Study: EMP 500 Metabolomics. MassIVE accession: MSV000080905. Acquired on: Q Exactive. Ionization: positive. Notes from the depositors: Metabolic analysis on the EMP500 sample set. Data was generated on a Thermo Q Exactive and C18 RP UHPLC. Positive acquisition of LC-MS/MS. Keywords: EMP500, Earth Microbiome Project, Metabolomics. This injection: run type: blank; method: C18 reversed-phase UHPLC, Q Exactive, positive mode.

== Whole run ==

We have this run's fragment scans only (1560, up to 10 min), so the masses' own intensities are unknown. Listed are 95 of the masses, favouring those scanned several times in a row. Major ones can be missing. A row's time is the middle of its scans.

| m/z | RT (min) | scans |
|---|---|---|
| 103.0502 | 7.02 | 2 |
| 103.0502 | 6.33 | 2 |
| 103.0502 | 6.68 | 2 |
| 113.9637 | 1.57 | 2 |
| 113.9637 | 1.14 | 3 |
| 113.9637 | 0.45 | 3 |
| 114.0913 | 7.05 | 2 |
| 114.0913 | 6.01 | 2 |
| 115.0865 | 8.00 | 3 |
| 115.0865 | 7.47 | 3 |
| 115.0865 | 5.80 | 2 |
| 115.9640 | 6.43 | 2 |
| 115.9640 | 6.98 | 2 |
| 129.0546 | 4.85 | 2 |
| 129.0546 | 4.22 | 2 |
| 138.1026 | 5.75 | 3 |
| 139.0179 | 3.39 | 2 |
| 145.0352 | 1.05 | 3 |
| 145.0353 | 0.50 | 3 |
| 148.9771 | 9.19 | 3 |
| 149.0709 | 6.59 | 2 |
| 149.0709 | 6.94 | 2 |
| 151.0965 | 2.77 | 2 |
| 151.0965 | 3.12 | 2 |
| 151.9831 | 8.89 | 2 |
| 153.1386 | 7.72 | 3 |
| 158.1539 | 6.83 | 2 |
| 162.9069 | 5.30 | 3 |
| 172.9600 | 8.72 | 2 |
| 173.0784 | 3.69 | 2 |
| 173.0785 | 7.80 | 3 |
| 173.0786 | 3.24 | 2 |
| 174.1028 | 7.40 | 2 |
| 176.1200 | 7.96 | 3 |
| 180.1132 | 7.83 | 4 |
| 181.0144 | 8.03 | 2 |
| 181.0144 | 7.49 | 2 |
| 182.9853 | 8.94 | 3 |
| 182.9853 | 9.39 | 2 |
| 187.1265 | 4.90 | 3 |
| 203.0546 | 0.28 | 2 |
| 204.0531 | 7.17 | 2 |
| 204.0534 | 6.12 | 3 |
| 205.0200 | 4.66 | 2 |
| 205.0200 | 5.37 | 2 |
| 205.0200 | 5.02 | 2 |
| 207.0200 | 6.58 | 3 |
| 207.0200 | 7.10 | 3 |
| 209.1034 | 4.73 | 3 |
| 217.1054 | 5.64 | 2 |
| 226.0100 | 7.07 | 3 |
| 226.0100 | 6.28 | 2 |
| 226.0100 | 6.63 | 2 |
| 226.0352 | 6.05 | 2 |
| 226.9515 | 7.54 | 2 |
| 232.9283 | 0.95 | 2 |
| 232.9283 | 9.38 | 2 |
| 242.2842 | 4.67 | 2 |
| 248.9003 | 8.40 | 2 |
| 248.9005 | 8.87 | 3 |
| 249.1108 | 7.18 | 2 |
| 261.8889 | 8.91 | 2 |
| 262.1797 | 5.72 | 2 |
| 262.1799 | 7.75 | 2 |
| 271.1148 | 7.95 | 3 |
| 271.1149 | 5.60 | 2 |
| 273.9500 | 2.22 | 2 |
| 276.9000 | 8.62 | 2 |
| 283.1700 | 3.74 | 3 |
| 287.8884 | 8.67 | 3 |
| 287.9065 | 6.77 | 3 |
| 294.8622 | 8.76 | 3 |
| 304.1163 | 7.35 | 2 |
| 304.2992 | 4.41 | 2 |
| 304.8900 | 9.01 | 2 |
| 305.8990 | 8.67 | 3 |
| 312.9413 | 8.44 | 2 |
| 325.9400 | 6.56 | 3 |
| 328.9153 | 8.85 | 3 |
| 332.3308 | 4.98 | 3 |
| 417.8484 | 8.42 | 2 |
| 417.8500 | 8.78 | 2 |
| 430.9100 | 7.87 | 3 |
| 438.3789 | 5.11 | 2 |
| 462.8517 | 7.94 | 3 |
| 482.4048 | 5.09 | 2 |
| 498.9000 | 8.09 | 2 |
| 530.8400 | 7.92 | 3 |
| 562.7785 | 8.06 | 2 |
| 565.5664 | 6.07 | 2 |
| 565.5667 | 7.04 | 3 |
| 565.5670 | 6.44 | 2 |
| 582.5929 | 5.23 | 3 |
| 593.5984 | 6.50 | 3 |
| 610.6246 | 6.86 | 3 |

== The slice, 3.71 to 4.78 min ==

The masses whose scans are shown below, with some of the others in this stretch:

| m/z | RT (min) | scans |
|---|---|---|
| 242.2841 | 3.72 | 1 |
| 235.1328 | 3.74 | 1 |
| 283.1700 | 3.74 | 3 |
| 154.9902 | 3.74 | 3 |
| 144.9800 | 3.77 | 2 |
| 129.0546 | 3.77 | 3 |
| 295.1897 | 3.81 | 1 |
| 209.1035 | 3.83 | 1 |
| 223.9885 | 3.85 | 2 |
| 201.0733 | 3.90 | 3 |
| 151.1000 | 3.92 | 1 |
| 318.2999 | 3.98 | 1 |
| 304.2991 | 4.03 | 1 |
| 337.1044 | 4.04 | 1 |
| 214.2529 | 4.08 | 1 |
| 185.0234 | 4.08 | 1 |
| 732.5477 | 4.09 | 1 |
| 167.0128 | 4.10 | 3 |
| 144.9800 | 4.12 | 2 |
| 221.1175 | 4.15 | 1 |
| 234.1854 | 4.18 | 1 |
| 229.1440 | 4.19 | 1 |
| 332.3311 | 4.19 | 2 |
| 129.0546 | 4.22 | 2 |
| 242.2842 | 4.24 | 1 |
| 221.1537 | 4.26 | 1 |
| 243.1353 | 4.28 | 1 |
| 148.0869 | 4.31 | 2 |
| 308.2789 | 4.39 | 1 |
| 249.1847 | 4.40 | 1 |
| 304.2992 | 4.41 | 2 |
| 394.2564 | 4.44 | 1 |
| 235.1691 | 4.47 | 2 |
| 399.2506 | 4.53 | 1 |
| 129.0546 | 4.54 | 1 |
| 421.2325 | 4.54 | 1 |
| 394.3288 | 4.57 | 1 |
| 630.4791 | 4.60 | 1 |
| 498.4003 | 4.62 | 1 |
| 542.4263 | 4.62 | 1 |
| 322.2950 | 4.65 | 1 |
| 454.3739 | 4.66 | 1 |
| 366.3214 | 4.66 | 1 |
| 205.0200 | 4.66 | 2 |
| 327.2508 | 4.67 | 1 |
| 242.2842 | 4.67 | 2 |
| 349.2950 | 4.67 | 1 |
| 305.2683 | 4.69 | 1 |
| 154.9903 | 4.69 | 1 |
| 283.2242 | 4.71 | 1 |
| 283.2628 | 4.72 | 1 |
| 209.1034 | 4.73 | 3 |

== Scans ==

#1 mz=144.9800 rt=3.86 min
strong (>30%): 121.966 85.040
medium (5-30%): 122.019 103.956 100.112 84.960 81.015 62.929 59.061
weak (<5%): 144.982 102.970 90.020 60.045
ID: Precursor loses C2H4O2 to 84.960.

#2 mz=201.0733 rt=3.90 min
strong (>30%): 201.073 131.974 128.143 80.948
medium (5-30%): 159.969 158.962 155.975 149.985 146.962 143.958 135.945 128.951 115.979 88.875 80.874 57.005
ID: Likely inorganic or metal-containing ion.

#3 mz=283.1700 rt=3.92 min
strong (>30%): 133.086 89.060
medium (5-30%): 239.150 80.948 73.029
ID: The ion is C19H23O2+. This scan alone may not settle the call.
Assigned peaks: m/z 73.029 C3H5O2+

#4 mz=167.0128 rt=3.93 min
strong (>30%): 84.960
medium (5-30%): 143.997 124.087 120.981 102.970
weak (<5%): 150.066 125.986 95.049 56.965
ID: Likely calcium adduct ion: CaC5H7N2O2+.

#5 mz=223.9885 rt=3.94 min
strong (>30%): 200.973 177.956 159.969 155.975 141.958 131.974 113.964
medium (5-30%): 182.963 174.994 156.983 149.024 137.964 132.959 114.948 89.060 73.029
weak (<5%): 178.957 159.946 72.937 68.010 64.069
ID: Likely inorganic or metal-containing ion.

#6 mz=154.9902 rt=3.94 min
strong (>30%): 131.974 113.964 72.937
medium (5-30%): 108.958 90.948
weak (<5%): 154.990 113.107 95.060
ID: Likely inorganic or metal-containing ion.

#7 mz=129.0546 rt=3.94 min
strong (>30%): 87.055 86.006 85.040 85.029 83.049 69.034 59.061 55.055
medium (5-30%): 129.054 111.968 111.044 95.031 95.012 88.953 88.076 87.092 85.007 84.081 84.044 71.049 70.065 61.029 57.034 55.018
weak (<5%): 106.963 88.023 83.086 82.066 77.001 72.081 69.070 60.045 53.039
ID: Precursor loses H2O to 111.044, CH2O2 to 83.049, C2H4O2 to 69.034, C2H2O3 to 55.055. By mass alone: 87.055 C3H7N2O+, 85.040 C3H5N2O+, 85.029 C4H5O2+, 84.044 C4H6NO+, 71.049 C4H7O+, 69.034 C4H5O+, 61.029 C2H5O2+, 59.061 C2H7N2+, 57.034 C3H5O+, 55.055 C4H7+, 55.018 C3H3O+.

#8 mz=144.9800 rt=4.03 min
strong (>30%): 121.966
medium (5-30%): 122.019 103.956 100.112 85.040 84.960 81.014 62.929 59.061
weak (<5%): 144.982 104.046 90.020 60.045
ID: Not annotated.

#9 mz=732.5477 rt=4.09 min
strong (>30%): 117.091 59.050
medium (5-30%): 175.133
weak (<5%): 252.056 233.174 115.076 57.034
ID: PPG (12), CC(O)COC(C)COC(C)COC(C)COC(C)COC(C)COC(C)COC(C)COC(C)COC(C)COC(C)COC(C)CO; C36H74O13, [M+NH4]+. No standard was run. Class: Organooxygen compounds.
Assigned peaks: m/z 59.050 C3H7O+; m/z 117.091 C6H13O2+; m/z 175.133 C9H19O3+
Candidates for C36H74O13 [M+NH4]+, with the chance of each: PPG (12), CC(O)COC(C)COC(C)COC(C)COC(C)COC(C)COC(C)COC(C)COC(C)COC(C)COC(C)COC(C)CO (0.95); other (0.05)

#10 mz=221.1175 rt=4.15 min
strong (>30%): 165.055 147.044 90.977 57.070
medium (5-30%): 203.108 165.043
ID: The ion is C13H17O3+. Class: Cinnamic acids and derivatives.
Assigned peaks: m/z 57.070 C4H9+ (C9H8O3 lost); m/z 147.044 C9H7O2+ (C4H10O lost); m/z 165.055 C9H9O3+ (C4H8 lost)

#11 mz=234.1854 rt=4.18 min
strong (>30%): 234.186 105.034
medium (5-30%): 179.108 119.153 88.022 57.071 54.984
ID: The ion is C15H24NO+.
Assigned peaks: m/z 57.071 C4H9+ (C11H15NO lost); m/z 105.034 C7H5O+ (C8H19N lost); m/z 234.186 C15H24NO+ precursor

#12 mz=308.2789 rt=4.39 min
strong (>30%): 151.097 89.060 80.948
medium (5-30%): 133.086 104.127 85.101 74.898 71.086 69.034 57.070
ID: Likely formula C16H34O4 ([M+NH4]+, ion C16H38NO4+). Class: Organooxygen compounds.
Assigned peaks: m/z 57.070 C4H9+; m/z 69.034 C4H5O+; m/z 71.086 C5H11+; m/z 85.101 C6H13+; m/z 151.097 C6H15O4+ (C10H23N lost)
Candidates for C16H34O4 [M+NH4]+, with the chance of each: 2-[2-(2-decoxyethoxy)ethoxy]ethanol, CCCCCCCCCCOCCOCCOCCO (0.49); 2-[2-[2-(8-methylnonoxy)ethoxy]ethoxy]ethanol, CC(C)CCCCCCCOCCOCCOCCO (0.14); 2-[2-[2-(3-methylnonoxy)ethoxy]ethoxy]ethanol, CCCCCCC(C)CCOCCOCCOCCO (0.06); 2-[2-[2-(7-methylnonoxy)ethoxy]ethoxy]ethanol, CCC(C)CCCCCCOCCOCCOCCO (0.04); other (0.27)

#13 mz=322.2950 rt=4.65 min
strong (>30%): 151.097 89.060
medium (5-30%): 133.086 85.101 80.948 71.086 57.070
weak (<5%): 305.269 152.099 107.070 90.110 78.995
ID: Likely 2-[2-(2-undecoxyethoxy)ethoxy]ethanol, CCCCCCCCCCCOCCOCCOCCO or a close isomer (C17H36O4, [M+NH4]+). Class: Organooxygen compounds.
Assigned peaks: m/z 57.070 C4H9+; m/z 71.086 C5H11+; m/z 85.101 C6H13+; m/z 151.097 C6H15O4+ (C11H25N lost)

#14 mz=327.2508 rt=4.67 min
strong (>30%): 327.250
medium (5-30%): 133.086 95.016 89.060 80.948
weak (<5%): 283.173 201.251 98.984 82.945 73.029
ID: Comes out with scan 13, and together they fit one molecule, C17H36O4, as [M+NH4]+ there and [M+Na]+ here. Going by this scan only: By mass alone: 89.060 C4H9O2+, 73.029 C3H5O2+.

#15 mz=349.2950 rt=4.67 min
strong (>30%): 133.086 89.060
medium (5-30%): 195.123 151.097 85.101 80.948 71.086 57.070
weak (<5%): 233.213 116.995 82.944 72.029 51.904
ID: Likely 2-[2-[2-(2-undecoxyethoxy)ethoxy]ethoxy]ethanol, CCCCCCCCCCCOCCOCCOCCOCCO or a close isomer (C19H40O5, [M+H]+). Class: Organooxygen compounds.
Assigned peaks: m/z 57.070 C4H9+; m/z 71.086 C5H11+; m/z 85.101 C6H13+; m/z 151.097 C6H15O4+ (C13H26O lost); m/z 195.123 C8H19O5+ (C11H22 lost)

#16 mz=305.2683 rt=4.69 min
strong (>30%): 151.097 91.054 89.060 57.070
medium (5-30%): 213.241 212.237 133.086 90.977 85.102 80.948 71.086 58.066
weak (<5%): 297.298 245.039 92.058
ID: Appears at about the same time as scan 13, and the two masses fit one molecule, C17H36O4, as [M+NH4]+ there and [M+H]+ here. Tentatively 2-[2-(2-undecoxyethoxy)ethoxy]ethanol, CCCCCCCCCCCOCCOCCOCCO or a related isomer (C17H36O4, [M+H]+). Class: Organooxygen compounds.
Assigned peaks: m/z 57.070 C4H9+; m/z 71.086 C5H11+; m/z 85.102 C6H13+; m/z 91.054 C7H7+; m/z 151.097 C6H15O4+ (C11H22 lost)

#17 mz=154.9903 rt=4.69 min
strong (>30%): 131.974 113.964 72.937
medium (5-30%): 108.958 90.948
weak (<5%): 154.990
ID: Likely inorganic or metal-containing ion.

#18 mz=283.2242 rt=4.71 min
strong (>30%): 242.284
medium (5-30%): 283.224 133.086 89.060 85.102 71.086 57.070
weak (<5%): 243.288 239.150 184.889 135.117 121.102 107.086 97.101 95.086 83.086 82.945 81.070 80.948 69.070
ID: The ion is C15H32NaO3+. This ion alone may not settle the call. Some main peaks are unassigned, so the spectrum may be mixed.

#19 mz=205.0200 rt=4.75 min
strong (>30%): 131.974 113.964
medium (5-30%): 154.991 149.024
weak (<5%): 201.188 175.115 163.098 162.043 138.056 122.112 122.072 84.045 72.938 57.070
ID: Likely inorganic or metal-containing ion.

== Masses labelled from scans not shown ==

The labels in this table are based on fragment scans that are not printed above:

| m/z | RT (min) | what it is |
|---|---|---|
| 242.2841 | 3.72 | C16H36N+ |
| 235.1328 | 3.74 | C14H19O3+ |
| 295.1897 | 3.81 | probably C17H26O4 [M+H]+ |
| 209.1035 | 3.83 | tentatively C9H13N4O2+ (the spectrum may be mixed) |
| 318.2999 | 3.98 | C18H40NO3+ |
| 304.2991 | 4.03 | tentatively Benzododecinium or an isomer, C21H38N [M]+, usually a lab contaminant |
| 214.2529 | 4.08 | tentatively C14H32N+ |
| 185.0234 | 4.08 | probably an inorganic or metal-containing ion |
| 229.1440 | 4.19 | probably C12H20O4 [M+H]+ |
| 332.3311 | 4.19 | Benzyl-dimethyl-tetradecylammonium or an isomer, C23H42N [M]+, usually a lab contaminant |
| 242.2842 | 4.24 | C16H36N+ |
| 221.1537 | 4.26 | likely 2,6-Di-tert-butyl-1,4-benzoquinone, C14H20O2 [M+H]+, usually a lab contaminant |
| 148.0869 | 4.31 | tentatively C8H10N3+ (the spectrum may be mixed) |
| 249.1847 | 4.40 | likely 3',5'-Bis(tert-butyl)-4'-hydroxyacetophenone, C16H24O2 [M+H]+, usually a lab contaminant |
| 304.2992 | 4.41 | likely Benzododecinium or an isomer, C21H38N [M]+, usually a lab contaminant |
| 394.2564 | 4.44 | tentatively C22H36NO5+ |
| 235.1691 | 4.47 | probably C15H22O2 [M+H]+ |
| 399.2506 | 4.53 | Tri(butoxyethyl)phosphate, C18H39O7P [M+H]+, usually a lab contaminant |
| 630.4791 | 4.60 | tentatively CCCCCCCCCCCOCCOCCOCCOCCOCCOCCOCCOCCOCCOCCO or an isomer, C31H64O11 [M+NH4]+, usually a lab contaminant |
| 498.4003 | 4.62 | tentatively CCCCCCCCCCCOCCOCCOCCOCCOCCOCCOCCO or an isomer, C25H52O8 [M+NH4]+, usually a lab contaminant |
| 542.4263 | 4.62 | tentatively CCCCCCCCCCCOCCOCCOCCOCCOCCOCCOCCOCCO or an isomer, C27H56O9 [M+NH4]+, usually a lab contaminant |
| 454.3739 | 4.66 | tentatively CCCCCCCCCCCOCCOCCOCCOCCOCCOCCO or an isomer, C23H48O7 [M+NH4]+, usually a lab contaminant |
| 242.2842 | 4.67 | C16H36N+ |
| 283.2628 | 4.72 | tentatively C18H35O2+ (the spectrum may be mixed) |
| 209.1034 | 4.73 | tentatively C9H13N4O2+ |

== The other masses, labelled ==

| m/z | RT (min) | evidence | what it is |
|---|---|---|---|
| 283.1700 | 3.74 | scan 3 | probably C19H23O2+ |
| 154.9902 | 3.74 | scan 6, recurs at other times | probably an inorganic or metal-containing ion (perhaps background, or a peak's tail) |
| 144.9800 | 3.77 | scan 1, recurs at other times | not assigned (perhaps background, or a peak's tail) |
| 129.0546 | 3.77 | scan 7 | not assigned |
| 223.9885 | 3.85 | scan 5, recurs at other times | probably an inorganic or metal-containing ion (perhaps background, or a peak's tail) |
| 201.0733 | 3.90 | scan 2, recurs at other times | probably an inorganic or metal-containing ion (perhaps background, or a peak's tail) |
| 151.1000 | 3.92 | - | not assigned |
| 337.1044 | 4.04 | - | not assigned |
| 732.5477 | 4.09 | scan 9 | PPG (12), C36H74O13 [M+NH4]+, usually a lab contaminant |
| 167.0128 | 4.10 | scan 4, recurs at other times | probably a calcium adduct ion (perhaps background, or a peak's tail) |
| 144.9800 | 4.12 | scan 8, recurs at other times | not assigned (perhaps background, or a peak's tail) |
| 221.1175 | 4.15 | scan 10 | C13H17O3+ |
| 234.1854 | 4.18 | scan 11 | C15H24NO+ |
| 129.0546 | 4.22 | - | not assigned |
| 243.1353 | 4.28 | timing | probably [M+Na]+ of the molecule that gives 221.1537 (likely 2,6-Di-tert-butyl-1,4-benzoquinone), usually a lab contaminant |
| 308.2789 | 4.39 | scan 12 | probably C16H34O4 [M+NH4]+ |
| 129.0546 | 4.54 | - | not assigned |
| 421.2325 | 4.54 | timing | probably [M+Na]+ of the molecule that gives 399.2506 (Tri(butoxyethyl)phosphate), usually a lab contaminant |
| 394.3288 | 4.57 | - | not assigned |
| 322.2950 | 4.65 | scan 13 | likely 2-[2-(2-undecoxyethoxy)ethoxy]ethanol or an isomer, C17H36O4 [M+NH4]+, usually a lab contaminant |
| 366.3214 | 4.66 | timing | probably [M+NH4]+ of the molecule that gives 349.2950 (C19H40O5), usually a lab contaminant |
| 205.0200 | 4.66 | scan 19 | probably an inorganic or metal-containing ion |
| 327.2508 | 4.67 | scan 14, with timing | probably [M+Na]+ of the molecule that gives 322.2950 (likely 2-[2-(2-undecoxyethoxy)ethoxy]ethanol or an isomer), usually a lab contaminant |
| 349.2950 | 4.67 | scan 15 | likely 2-[2-[2-(2-undecoxyethoxy)ethoxy]ethoxy]ethanol or an isomer, C19H40O5 [M+H]+, usually a lab contaminant |
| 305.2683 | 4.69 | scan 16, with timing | probably [M+H]+ of the molecule that gives 322.2950 (likely 2-[2-(2-undecoxyethoxy)ethoxy]ethanol or an isomer), usually a lab contaminant |
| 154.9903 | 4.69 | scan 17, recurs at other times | probably an inorganic or metal-containing ion (perhaps background, or a peak's tail) |
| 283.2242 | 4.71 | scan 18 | probably C15H32NaO3+ (the spectrum may be mixed) |

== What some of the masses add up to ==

- At 4.26 min, 2 masses probably come from one molecule, likely 2,6-Di-tert-butyl-1,4-benzoquinone (C14H20O2), usually a lab contaminant: 221.1537 [M+H]+ and 243.1353 [M+Na]+.
- At 4.53 min, 2 masses probably come from one molecule, Tri(butoxyethyl)phosphate (C18H39O7P), usually a lab contaminant: 399.2506 [M+H]+ and 421.2325 [M+Na]+.
- At 4.65 min, 3 masses probably come from one molecule, likely 2-[2-(2-undecoxyethoxy)ethoxy]ethanol or an isomer (C17H36O4), usually a lab contaminant: 322.2950 [M+NH4]+, 305.2683 [M+H]+ and 327.2508 [M+Na]+.
- At 4.67 min, 2 masses probably come from one molecule, likely 2-[2-[2-(2-undecoxyethoxy)ethoxy]ethoxy]ethanol or an isomer (C19H40O5), usually a lab contaminant: 349.2950 [M+H]+ and 366.3214 [M+NH4]+.